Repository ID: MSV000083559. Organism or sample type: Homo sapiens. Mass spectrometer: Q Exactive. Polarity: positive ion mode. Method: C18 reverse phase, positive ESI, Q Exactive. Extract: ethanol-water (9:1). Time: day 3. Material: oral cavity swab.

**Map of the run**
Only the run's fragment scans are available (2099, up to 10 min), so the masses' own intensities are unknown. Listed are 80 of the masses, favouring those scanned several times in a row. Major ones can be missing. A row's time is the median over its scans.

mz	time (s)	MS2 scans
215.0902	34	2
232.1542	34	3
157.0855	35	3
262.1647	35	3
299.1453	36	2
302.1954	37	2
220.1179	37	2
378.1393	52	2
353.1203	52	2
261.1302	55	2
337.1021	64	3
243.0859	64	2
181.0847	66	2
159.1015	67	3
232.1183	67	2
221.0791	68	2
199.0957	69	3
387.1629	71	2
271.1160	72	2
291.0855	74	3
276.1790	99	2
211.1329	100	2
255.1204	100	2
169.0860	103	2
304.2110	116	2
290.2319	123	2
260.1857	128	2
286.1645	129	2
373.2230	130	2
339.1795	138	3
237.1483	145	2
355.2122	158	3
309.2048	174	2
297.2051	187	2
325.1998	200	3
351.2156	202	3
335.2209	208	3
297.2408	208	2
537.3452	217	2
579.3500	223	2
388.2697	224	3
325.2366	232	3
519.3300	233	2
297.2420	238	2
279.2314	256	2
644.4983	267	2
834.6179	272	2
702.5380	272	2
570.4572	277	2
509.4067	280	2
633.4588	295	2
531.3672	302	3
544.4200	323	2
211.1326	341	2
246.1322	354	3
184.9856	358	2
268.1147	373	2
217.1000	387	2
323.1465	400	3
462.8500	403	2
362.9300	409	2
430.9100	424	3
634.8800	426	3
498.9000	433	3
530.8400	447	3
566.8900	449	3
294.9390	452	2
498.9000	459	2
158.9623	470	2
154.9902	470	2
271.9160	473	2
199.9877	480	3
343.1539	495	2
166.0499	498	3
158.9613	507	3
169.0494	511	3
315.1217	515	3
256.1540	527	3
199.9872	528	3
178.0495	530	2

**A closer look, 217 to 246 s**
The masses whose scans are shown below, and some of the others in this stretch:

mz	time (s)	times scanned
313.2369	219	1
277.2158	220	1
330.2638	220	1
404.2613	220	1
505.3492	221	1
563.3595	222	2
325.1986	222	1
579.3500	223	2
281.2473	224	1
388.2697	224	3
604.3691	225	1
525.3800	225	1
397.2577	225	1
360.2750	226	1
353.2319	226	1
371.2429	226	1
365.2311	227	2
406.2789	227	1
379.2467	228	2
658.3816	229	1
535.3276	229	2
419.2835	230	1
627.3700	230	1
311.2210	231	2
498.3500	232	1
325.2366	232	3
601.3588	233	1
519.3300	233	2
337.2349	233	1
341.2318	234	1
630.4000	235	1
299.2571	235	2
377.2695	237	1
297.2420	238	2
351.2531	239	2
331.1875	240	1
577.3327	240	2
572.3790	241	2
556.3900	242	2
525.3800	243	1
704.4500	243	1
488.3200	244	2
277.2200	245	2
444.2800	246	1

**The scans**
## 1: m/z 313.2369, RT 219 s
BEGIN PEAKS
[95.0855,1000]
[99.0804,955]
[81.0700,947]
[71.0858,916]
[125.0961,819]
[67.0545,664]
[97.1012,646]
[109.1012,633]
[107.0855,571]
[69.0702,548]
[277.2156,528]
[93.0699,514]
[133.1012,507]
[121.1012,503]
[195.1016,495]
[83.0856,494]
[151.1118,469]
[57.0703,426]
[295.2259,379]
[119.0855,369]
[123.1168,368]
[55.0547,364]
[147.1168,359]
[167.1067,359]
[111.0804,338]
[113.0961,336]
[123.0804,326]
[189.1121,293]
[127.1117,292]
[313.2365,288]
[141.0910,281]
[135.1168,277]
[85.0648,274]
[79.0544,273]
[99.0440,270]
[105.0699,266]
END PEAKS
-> Ion formula C18H33O4+; adduct and structure open. Estimated probability 1.00.
Peak assignments:
- m/z 313.2365 precursor
- m/z 295.2259 C18H31O3+
- m/z 277.2156 C18H29O2+
- m/z 189.1121 C9H17O4+
- m/z 167.1067 C10H15O2+
- m/z 151.1118 C10H15O+
- m/z 147.1168 C11H15+
- m/z 141.0910 C8H13O2+
- m/z 135.1168 C10H15+
- m/z 127.1117 C8H15O+
- m/z 123.1168 C9H15+
- m/z 119.0855 C9H11+
- m/z 113.0961 C7H13O+
- m/z 111.0804 C7H11O+
- m/z 109.1012 C8H13+
- m/z 107.0855 C8H11+
- m/z 105.0699 C8H9+
- m/z 99.0804 C6H11O+
- m/z 99.0440 C5H7O2+
- m/z 97.1012 C7H13+
- m/z 95.0855 C7H11+
- m/z 93.0699 C7H9+
- m/z 85.0648 C5H9O+
- m/z 83.0856 C6H11+
- m/z 81.0700 C6H9+
- m/z 79.0544 C6H7+
- m/z 71.0858 C5H11+
- m/z 69.0702 C5H9+
- m/z 67.0545 C5H7+
- m/z 57.0703 C4H9+
- m/z 55.0547 C4H7+

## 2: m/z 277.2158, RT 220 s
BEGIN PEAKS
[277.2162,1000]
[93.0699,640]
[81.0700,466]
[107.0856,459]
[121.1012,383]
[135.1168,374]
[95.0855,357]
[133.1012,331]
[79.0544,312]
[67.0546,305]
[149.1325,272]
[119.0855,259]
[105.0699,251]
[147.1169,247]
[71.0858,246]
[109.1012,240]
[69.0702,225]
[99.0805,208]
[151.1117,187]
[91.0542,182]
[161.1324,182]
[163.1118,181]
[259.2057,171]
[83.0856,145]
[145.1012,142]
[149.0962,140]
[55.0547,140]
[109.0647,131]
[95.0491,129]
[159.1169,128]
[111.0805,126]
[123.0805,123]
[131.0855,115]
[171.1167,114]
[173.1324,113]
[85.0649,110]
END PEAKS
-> Ion formula C18H29O2+; adduct and structure open. Estimated probability 1.00.
Peak assignments:
- m/z 277.2162 precursor
- m/z 259.2057 C18H27O+
- m/z 173.1324 C13H17+
- m/z 163.1118 C11H15O+
- m/z 161.1324 C12H17+
- m/z 159.1169 C12H15+
- m/z 151.1117 C10H15O+
- m/z 149.1325 C11H17+
- m/z 147.1169 C11H15+
- m/z 145.1012 C11H13+
- m/z 135.1168 C10H15+
- m/z 131.0855 C10H11+
- m/z 119.0855 C9H11+
- m/z 111.0805 C7H11O+
- m/z 109.1012 C8H13+
- m/z 109.0647 C7H9O+
- m/z 107.0856 C8H11+
- m/z 105.0699 C8H9+
- m/z 99.0805 C6H11O+
- m/z 95.0855 C7H11+
- m/z 95.0491 C6H7O+
- m/z 93.0699 C7H9+
- m/z 91.0542 C7H7+
- m/z 85.0649 C5H9O+
- m/z 83.0856 C6H11+
- m/z 81.0700 C6H9+
- m/z 79.0544 C6H7+
- m/z 71.0858 C5H11+
- m/z 69.0702 C5H9+
- m/z 67.0546 C5H7+
- m/z 55.0547 C4H7+

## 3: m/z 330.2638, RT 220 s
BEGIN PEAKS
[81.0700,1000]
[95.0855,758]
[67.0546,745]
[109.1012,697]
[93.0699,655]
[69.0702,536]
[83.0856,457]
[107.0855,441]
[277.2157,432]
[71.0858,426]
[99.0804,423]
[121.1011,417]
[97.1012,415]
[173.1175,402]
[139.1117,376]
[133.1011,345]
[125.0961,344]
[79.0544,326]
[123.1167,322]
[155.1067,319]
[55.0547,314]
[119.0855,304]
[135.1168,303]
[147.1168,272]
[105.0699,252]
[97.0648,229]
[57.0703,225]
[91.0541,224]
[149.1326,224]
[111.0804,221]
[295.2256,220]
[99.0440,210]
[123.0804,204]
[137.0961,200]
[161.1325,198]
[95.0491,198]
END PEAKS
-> Likely formula C18H32O4 ([M+NH4]+, ion C18H36NO4+). Estimated probability 0.98.
Peak assignments:
- m/z 295.2256 C18H31O3+
- m/z 277.2157 C18H29O2+
- m/z 173.1175 C9H17O3+
- m/z 161.1325 C12H17+
- m/z 155.1067 C9H15O2+
- m/z 149.1326 C11H17+
- m/z 147.1168 C11H15+
- m/z 139.1117 C9H15O+
- m/z 135.1168 C10H15+
- m/z 123.1167 C9H15+
- m/z 119.0855 C9H11+
- m/z 111.0804 C7H11O+
- m/z 109.1012 C8H13+
- m/z 107.0855 C8H11+
- m/z 105.0699 C8H9+
- m/z 99.0804 C6H11O+
- m/z 99.0440 C5H7O2+
- m/z 97.1012 C7H13+
- m/z 97.0648 C6H9O+
- m/z 95.0855 C7H11+
- m/z 95.0491 C6H7O+
- m/z 93.0699 C7H9+
- m/z 91.0541 C7H7+
- m/z 83.0856 C6H11+
- m/z 81.0700 C6H9+
- m/z 79.0544 C6H7+
- m/z 71.0858 C5H11+
- m/z 69.0702 C5H9+
- m/z 67.0546 C5H7+
- m/z 57.0703 C4H9+
- m/z 55.0547 C4H7+

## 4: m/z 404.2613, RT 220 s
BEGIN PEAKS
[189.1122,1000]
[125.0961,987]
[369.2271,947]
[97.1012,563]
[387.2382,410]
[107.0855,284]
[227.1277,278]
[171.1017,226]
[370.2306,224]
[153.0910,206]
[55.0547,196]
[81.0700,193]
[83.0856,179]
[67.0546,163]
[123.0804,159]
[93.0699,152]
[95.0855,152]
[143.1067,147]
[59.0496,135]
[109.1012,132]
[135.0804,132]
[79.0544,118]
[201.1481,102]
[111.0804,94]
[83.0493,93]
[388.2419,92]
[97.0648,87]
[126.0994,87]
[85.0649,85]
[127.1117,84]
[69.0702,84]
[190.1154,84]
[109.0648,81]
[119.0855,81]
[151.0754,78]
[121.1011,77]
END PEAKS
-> Likely formula C20H34O7 ([M+NH4]+, ion C20H38NO7+). Estimated probability 0.96.
Peak assignments:
- m/z 387.2382 C20H35O7+
- m/z 369.2271 C20H33O6+
- m/z 227.1277 C12H19O4+
- m/z 201.1481 C11H21O3+
- m/z 189.1122 C9H17O4+
- m/z 171.1017 C9H15O3+
- m/z 151.0754 C9H11O2+
- m/z 143.1067 C8H15O2+
- m/z 127.1117 C8H15O+
- m/z 119.0855 C9H11+
- m/z 111.0804 C7H11O+
- m/z 109.1012 C8H13+
- m/z 109.0648 C7H9O+
- m/z 107.0855 C8H11+
- m/z 97.1012 C7H13+
- m/z 97.0648 C6H9O+
- m/z 95.0855 C7H11+
- m/z 93.0699 C7H9+
- m/z 85.0649 C5H9O+
- m/z 83.0856 C6H11+
- m/z 83.0493 C5H7O+
- m/z 81.0700 C6H9+
- m/z 79.0544 C6H7+
- m/z 69.0702 C5H9+
- m/z 67.0546 C5H7+
- m/z 59.0496 C3H7O+
- m/z 55.0547 C4H7+

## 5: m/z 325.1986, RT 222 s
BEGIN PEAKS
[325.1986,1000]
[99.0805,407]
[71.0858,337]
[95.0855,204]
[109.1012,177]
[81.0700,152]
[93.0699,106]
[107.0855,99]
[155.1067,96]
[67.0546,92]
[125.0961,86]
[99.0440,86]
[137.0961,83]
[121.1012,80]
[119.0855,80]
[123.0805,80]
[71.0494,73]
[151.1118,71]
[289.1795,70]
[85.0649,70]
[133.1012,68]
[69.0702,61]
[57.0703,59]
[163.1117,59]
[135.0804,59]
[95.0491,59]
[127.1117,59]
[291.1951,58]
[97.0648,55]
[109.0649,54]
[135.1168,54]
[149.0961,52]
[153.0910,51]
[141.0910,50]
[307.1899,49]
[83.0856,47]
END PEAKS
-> Ion formula C16H30NaO5+; adduct and structure open. Another ion of the same compound would help confirm this. Estimated probability 0.97.
Peak assignments:
- m/z 325.1986 precursor
- m/z 307.1899 C16H28NaO4+
- m/z 163.1117 C11H15O+
- m/z 155.1067 C9H15O2+
- m/z 151.1118 C10H15O+
- m/z 141.0910 C8H13O2+
- m/z 135.1168 C10H15+
- m/z 127.1117 C8H15O+
- m/z 119.0855 C9H11+
- m/z 109.1012 C8H13+
- m/z 109.0649 C7H9O+
- m/z 107.0855 C8H11+
- m/z 99.0805 C6H11O+
- m/z 99.0440 C5H7O2+
- m/z 97.0648 C6H9O+
- m/z 95.0855 C7H11+
- m/z 95.0491 C6H7O+
- m/z 93.0699 C7H9+
- m/z 85.0649 C5H9O+
- m/z 83.0856 C6H11+
- m/z 81.0700 C6H9+
- m/z 71.0858 C5H11+
- m/z 71.0494 C4H7O+
- m/z 69.0702 C5H9+
- m/z 67.0546 C5H7+
- m/z 57.0703 C4H9+

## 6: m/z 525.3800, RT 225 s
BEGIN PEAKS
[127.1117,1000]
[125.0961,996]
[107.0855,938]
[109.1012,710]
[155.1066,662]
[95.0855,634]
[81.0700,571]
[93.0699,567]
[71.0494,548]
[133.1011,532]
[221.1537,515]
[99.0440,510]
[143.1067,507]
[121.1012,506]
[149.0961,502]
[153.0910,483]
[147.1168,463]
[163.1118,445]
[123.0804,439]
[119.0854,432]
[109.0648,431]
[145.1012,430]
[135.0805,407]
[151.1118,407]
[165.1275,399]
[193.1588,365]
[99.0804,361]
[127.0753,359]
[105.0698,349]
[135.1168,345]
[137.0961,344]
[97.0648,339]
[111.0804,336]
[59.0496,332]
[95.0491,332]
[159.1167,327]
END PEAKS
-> Likely formula C30H52O7 ([M+H]+, ion C30H53O7+). Estimated probability 0.91. Class: Prenol lipids.
Peak assignments:
- m/z 221.1537 C14H21O2+
- m/z 193.1588 C13H21O+
- m/z 165.1275 C11H17O+
- m/z 163.1118 C11H15O+
- m/z 159.1167 C12H15+
- m/z 155.1066 C9H15O2+
- m/z 151.1118 C10H15O+
- m/z 147.1168 C11H15+
- m/z 145.1012 C11H13+
- m/z 143.1067 C8H15O2+
- m/z 135.1168 C10H15+
- m/z 127.1117 C8H15O+
- m/z 127.0753 C7H11O2+
- m/z 119.0854 C9H11+
- m/z 111.0804 C7H11O+
- m/z 109.1012 C8H13+
- m/z 109.0648 C7H9O+
- m/z 107.0855 C8H11+
- m/z 105.0698 C8H9+
- m/z 99.0804 C6H11O+
- m/z 99.0440 C5H7O2+
- m/z 97.0648 C6H9O+
- m/z 95.0855 C7H11+
- m/z 95.0491 C6H7O+
- m/z 93.0699 C7H9+
- m/z 81.0700 C6H9+
- m/z 71.0494 C4H7O+
- m/z 59.0496 C3H7O+

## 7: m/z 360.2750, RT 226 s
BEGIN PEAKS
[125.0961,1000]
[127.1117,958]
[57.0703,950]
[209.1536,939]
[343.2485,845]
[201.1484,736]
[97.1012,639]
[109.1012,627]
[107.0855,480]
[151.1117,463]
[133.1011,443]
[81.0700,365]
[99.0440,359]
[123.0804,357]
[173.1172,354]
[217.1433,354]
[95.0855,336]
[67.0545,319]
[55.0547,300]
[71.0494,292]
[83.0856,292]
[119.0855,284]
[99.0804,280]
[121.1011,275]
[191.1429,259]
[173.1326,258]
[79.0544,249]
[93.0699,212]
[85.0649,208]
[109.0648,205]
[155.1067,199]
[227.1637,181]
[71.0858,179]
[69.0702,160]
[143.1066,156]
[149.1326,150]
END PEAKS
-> Best ion formula, uncertain: C19H38NO5+. Estimated probability 0.62.
Peak assignments:
- m/z 343.2485 C19H35O5+
- m/z 227.1637 C13H23O3+
- m/z 217.1433 C11H21O4+
- m/z 201.1484 C11H21O3+
- m/z 191.1429 C13H19O+
- m/z 173.1326 C13H17+
- m/z 173.1172 C9H17O3+
- m/z 155.1067 C9H15O2+
- m/z 151.1117 C10H15O+
- m/z 149.1326 C11H17+
- m/z 143.1066 C8H15O2+
- m/z 127.1117 C8H15O+
- m/z 119.0855 C9H11+
- m/z 109.1012 C8H13+
- m/z 109.0648 C7H9O+
- m/z 107.0855 C8H11+
- m/z 99.0804 C6H11O+
- m/z 99.0440 C5H7O2+
- m/z 97.1012 C7H13+
- m/z 95.0855 C7H11+
- m/z 93.0699 C7H9+
- m/z 85.0649 C5H9O+
- m/z 83.0856 C6H11+
- m/z 81.0700 C6H9+
- m/z 79.0544 C6H7+
- m/z 71.0858 C5H11+
- m/z 71.0494 C4H7O+
- m/z 69.0702 C5H9+
- m/z 67.0545 C5H7+
- m/z 57.0703 C4H9+
- m/z 55.0547 C4H7+

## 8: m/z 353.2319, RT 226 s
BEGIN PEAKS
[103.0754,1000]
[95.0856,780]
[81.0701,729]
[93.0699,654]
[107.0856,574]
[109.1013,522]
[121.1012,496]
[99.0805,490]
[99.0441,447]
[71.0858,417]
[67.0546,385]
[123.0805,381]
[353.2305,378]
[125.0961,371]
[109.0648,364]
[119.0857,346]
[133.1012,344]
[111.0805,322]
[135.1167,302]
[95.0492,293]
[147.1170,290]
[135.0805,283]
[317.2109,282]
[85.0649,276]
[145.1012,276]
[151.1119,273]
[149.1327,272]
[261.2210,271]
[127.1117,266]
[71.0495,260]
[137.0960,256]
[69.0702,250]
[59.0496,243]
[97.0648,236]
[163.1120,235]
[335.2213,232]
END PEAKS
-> Likely formula C20H32O5 ([M+H]+, ion C20H33O5+). Estimated probability 0.84.
Peak assignments:
- m/z 353.2305 precursor
- m/z 335.2213 C20H31O4+
- m/z 317.2109 C20H29O3+
- m/z 261.2210 C18H29O+
- m/z 163.1120 C11H15O+
- m/z 151.1119 C10H15O+
- m/z 149.1327 C11H17+
- m/z 147.1170 C11H15+
- m/z 145.1012 C11H13+
- m/z 135.1167 C10H15+
- m/z 127.1117 C8H15O+
- m/z 119.0857 C9H11+
- m/z 111.0805 C7H11O+
- m/z 109.1013 C8H13+
- m/z 109.0648 C7H9O+
- m/z 107.0856 C8H11+
- m/z 103.0754 C5H11O2+
- m/z 99.0805 C6H11O+
- m/z 99.0441 C5H7O2+
- m/z 97.0648 C6H9O+
- m/z 95.0856 C7H11+
- m/z 95.0492 C6H7O+
- m/z 93.0699 C7H9+
- m/z 85.0649 C5H9O+
- m/z 81.0701 C6H9+
- m/z 71.0858 C5H11+
- m/z 71.0495 C4H7O+
- m/z 69.0702 C5H9+
- m/z 67.0546 C5H7+
- m/z 59.0496 C3H7O+

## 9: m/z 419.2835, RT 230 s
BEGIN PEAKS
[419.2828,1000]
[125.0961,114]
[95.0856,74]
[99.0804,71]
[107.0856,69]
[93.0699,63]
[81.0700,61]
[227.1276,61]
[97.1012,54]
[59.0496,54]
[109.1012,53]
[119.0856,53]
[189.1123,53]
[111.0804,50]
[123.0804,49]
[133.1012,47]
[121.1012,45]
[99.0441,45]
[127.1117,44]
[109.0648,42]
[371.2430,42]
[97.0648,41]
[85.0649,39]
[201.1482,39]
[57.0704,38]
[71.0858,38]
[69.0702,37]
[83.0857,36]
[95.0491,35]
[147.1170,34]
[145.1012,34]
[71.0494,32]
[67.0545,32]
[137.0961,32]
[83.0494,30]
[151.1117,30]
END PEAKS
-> Ion formula C25H39O5+; adduct and structure open. Estimated probability 0.96.
Peak assignments:
- m/z 419.2828 precursor
- m/z 227.1276 C12H19O4+
- m/z 201.1482 C11H21O3+
- m/z 189.1123 C9H17O4+
- m/z 151.1117 C10H15O+
- m/z 147.1170 C11H15+
- m/z 145.1012 C11H13+
- m/z 127.1117 C8H15O+
- m/z 119.0856 C9H11+
- m/z 111.0804 C7H11O+
- m/z 109.1012 C8H13+
- m/z 109.0648 C7H9O+
- m/z 107.0856 C8H11+
- m/z 99.0804 C6H11O+
- m/z 99.0441 C5H7O2+
- m/z 97.1012 C7H13+
- m/z 97.0648 C6H9O+
- m/z 95.0856 C7H11+
- m/z 95.0491 C6H7O+
- m/z 93.0699 C7H9+
- m/z 85.0649 C5H9O+
- m/z 83.0857 C6H11+
- m/z 83.0494 C5H7O+
- m/z 81.0700 C6H9+
- m/z 71.0858 C5H11+
- m/z 71.0494 C4H7O+
- m/z 69.0702 C5H9+
- m/z 67.0545 C5H7+
- m/z 59.0496 C3H7O+
- m/z 57.0704 C4H9+

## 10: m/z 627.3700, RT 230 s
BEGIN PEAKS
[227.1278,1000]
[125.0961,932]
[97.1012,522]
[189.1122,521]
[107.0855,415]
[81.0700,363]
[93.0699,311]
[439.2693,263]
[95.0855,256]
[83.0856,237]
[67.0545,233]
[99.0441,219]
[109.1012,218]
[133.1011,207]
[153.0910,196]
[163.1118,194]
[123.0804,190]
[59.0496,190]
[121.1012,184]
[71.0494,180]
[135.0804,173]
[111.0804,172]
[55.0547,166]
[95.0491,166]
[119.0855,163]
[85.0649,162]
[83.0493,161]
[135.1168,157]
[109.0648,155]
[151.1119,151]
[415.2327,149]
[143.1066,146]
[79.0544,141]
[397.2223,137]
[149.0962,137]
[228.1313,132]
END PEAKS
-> Small ions: 135.1168 C10H15+, 119.0855 C9H11+, 109.1012 C8H13+, 107.0855 C8H11+, 97.1012 C7H13+, 95.0855 C7H11+, 93.0699 C7H9+, 83.0856 C6H11+, 81.0700 C6H9+, 79.0544 C6H7+, 67.0545 C5H7+, 59.0496 C3H7O+, 55.0547 C4H7+. Tentative formulas, best first: C33H55O11+, score 0.10. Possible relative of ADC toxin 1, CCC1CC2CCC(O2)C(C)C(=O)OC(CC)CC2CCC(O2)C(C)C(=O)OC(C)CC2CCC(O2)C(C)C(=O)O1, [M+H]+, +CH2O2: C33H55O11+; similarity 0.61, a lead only.

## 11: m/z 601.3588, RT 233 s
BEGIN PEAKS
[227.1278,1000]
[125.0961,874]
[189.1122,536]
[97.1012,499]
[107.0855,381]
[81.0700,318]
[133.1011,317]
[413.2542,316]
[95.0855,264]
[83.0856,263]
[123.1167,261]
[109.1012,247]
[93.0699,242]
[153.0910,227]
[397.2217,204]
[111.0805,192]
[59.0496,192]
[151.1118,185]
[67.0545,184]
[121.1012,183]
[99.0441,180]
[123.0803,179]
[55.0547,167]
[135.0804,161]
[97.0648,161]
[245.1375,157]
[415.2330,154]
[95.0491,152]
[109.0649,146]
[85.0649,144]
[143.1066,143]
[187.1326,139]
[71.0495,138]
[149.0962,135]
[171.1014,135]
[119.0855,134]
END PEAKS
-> Ion formula C31H53O11+; adduct and structure open. Another ion of the same compound would help confirm this. Estimated probability 0.96.
Peak assignments:
- m/z 415.2330 C21H35O8+
- m/z 413.2542 C22H37O7+
- m/z 397.2217 C21H33O7+
- m/z 245.1375 C12H21O5+
- m/z 227.1278 C12H19O4+
- m/z 189.1122 C9H17O4+
- m/z 187.1326 C10H19O3+
- m/z 171.1014 C9H15O3+
- m/z 151.1118 C10H15O+
- m/z 143.1066 C8H15O2+
- m/z 123.1167 C9H15+
- m/z 119.0855 C9H11+
- m/z 111.0805 C7H11O+
- m/z 109.1012 C8H13+
- m/z 109.0649 C7H9O+
- m/z 107.0855 C8H11+
- m/z 99.0441 C5H7O2+
- m/z 97.1012 C7H13+
- m/z 97.0648 C6H9O+
- m/z 95.0855 C7H11+
- m/z 95.0491 C6H7O+
- m/z 93.0699 C7H9+
- m/z 85.0649 C5H9O+
- m/z 83.0856 C6H11+
- m/z 81.0700 C6H9+
- m/z 71.0495 C4H7O+
- m/z 67.0545 C5H7+
- m/z 59.0496 C3H7O+
- m/z 55.0547 C4H7+

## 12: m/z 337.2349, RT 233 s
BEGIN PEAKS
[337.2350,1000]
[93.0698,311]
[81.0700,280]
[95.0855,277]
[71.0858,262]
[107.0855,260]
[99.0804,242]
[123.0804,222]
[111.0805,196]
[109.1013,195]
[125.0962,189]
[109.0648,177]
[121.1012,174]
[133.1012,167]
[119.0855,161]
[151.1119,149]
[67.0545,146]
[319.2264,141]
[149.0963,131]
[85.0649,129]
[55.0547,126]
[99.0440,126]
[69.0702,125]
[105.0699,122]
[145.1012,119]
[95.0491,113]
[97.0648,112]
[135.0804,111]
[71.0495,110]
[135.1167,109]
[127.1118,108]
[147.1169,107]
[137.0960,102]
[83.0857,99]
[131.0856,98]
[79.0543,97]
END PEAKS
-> Ion formula C20H33O4+; adduct and structure open. Estimated probability 1.00.
Peak assignments:
- m/z 337.2350 precursor
- m/z 319.2264 C20H31O3+
- m/z 151.1119 C10H15O+
- m/z 147.1169 C11H15+
- m/z 145.1012 C11H13+
- m/z 135.1167 C10H15+
- m/z 131.0856 C10H11+
- m/z 127.1118 C8H15O+
- m/z 119.0855 C9H11+
- m/z 111.0805 C7H11O+
- m/z 109.1013 C8H13+
- m/z 109.0648 C7H9O+
- m/z 107.0855 C8H11+
- m/z 105.0699 C8H9+
- m/z 99.0804 C6H11O+
- m/z 99.0440 C5H7O2+
- m/z 97.0648 C6H9O+
- m/z 95.0855 C7H11+
- m/z 95.0491 C6H7O+
- m/z 93.0698 C7H9+
- m/z 85.0649 C5H9O+
- m/z 83.0857 C6H11+
- m/z 81.0700 C6H9+
- m/z 79.0543 C6H7+
- m/z 71.0858 C5H11+
- m/z 71.0495 C4H7O+
- m/z 69.0702 C5H9+
- m/z 67.0545 C5H7+
- m/z 55.0547 C4H7+

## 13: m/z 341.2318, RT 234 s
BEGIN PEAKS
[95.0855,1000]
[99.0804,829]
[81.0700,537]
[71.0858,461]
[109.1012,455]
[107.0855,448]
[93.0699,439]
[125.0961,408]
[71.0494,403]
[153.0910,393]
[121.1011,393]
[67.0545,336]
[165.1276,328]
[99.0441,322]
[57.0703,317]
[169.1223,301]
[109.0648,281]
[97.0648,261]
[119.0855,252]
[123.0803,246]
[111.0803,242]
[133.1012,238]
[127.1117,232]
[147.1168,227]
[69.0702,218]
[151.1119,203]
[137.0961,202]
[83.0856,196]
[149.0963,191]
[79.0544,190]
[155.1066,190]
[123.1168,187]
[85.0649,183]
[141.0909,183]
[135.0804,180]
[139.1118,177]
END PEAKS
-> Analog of FA 18:3;O; mass difference +46.0055, +CH2O2. (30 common, 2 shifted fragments) So [M+H]+ of C19H32O5. The link is tentative.
Peak assignments:
- m/z 169.1223 C10H17O2+
- m/z 165.1276 C11H17O+
- m/z 155.1066 C9H15O2+
- m/z 151.1119 C10H15O+
- m/z 147.1168 C11H15+
- m/z 141.0909 C8H13O2+
- m/z 123.1168 C9H15+
- m/z 119.0855 C9H11+
- m/z 109.1012 C8H13+
- m/z 107.0855 C8H11+
- m/z 99.0804 C6H11O+
- m/z 97.0648 C6H9O+
- m/z 95.0855 C7H11+
- m/z 93.0699 C7H9+
- m/z 83.0856 C6H11+
- m/z 81.0700 C6H9+
- m/z 79.0544 C6H7+
- m/z 71.0858 C5H11+
- m/z 71.0494 C4H7O+
- m/z 69.0702 C5H9+
- m/z 67.0545 C5H7+
- m/z 57.0703 C4H9+

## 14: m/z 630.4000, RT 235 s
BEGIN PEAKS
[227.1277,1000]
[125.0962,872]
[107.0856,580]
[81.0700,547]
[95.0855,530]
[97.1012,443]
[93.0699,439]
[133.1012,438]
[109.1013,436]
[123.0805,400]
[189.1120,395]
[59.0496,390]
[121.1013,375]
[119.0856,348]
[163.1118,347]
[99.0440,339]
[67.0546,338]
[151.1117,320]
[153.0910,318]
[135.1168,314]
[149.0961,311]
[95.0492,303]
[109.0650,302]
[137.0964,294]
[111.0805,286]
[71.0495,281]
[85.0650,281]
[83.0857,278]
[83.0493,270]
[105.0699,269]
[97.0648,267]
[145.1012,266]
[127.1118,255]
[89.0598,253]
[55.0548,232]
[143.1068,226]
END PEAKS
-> Small ions: 145.1012 C11H13+, 135.1168 C10H15+, 119.0856 C9H11+, 109.1013 C8H13+, 107.0856 C8H11+, 105.0699 C8H9+, 97.1012 C7H13+, 95.0855 C7H11+, 93.0699 C7H9+, 89.0598 C4H9O2+, 83.0857 C6H11+, 81.0700 C6H9+, 67.0546 C5H7+, 59.0496 C3H7O+, 55.0548 C4H7+. Tentative formulas, best first: C36H56NO8+, score 0.20.

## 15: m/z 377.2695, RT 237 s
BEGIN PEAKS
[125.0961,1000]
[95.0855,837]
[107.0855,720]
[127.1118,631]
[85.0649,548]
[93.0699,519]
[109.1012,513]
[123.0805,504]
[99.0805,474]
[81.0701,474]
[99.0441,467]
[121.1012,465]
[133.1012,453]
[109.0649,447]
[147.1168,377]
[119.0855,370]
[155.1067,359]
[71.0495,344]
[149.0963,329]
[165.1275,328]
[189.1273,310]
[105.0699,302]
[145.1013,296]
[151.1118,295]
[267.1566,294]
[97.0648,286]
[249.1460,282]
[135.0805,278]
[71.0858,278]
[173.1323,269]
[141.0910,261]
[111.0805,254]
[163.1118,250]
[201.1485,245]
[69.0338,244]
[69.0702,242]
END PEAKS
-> Best ion formula, uncertain: C23H37O4+. Another ion of the same compound would help confirm this. Estimated probability 0.79.
Peak assignments:
- m/z 201.1485 C11H21O3+
- m/z 189.1273 C13H17O+
- m/z 173.1323 C13H17+
- m/z 165.1275 C11H17O+
- m/z 163.1118 C11H15O+
- m/z 155.1067 C9H15O2+
- m/z 151.1118 C10H15O+
- m/z 147.1168 C11H15+
- m/z 145.1013 C11H13+
- m/z 141.0910 C8H13O2+
- m/z 127.1118 C8H15O+
- m/z 119.0855 C9H11+
- m/z 111.0805 C7H11O+
- m/z 109.1012 C8H13+
- m/z 109.0649 C7H9O+
- m/z 107.0855 C8H11+
- m/z 105.0699 C8H9+
- m/z 99.0805 C6H11O+
- m/z 99.0441 C5H7O2+
- m/z 97.0648 C6H9O+
- m/z 95.0855 C7H11+
- m/z 93.0699 C7H9+
- m/z 85.0649 C5H9O+
- m/z 81.0701 C6H9+
- m/z 71.0858 C5H11+
- m/z 71.0495 C4H7O+
- m/z 69.0702 C5H9+
- m/z 69.0338 C4H5O+

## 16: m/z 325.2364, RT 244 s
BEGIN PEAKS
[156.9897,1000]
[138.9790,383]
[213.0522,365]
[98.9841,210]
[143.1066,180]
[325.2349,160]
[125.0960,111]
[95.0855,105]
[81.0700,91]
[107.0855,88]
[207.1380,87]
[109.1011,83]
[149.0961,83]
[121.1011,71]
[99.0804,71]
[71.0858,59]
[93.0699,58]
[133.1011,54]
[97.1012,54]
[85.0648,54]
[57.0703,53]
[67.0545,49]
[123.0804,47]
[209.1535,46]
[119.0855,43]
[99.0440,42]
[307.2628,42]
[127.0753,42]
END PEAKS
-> Best ion formula, uncertain: C17H34NaO4+.

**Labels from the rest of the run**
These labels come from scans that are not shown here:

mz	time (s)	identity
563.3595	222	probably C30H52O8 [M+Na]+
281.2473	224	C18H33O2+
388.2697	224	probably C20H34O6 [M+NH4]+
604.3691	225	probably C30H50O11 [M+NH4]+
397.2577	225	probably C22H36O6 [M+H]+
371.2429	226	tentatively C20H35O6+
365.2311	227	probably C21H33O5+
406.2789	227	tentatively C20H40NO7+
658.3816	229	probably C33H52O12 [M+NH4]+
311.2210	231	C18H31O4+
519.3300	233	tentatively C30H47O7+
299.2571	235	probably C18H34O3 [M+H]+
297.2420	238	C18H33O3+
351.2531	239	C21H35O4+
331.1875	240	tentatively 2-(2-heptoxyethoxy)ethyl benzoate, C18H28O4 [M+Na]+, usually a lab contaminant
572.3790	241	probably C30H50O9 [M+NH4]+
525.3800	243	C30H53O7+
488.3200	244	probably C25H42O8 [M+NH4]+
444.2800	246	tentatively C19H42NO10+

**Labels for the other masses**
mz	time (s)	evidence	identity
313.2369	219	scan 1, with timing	probably [M+H]+ of the molecule that gives 330.2638 (C18H32O4)
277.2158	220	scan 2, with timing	probably [M+H-2H2O]+ of the molecule that gives 330.2638 (C18H32O4)
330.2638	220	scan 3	probably C18H32O4 [M+NH4]+
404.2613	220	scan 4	probably C20H34O7 [M+NH4]+
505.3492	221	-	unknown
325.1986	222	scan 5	probably C16H30NaO5+
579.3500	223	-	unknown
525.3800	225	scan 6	probably C30H52O7 [M+H]+
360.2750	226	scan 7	tentatively C19H38NO5+
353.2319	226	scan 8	probably C20H32O5 [M+H]+
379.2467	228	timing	probably [M+H-H2O]+ of the molecule that gives 397.2577 (C22H36O6)
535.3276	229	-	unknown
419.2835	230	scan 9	C25H39O5+
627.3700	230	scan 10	unknown
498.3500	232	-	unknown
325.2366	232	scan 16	tentatively C17H34NaO4+
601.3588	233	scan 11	probably C31H53O11+
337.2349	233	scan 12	C20H33O4+
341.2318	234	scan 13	probably C19H32O5 [M+H]+
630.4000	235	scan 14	unknown
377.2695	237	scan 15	tentatively C23H37O4+
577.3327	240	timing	probably [M+Na]+ of the molecule that gives 572.3790 (C30H50O9)
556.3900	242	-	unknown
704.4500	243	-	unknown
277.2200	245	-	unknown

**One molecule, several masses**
- At 220 s, 3 masses probably come from one molecule, C18H32O4: 330.2638 [M+NH4]+, 313.2369 [M+H]+ and 277.2158 [M+H-2H2O]+.
- At 225 s, 2 masses probably come from one molecule, C22H36O6: 397.2577 [M+H]+ and 379.2467 [M+H-H2O]+.
- At 241 s, 2 masses probably come from one molecule, C30H50O9: 572.3790 [M+NH4]+ and 577.3327 [M+Na]+.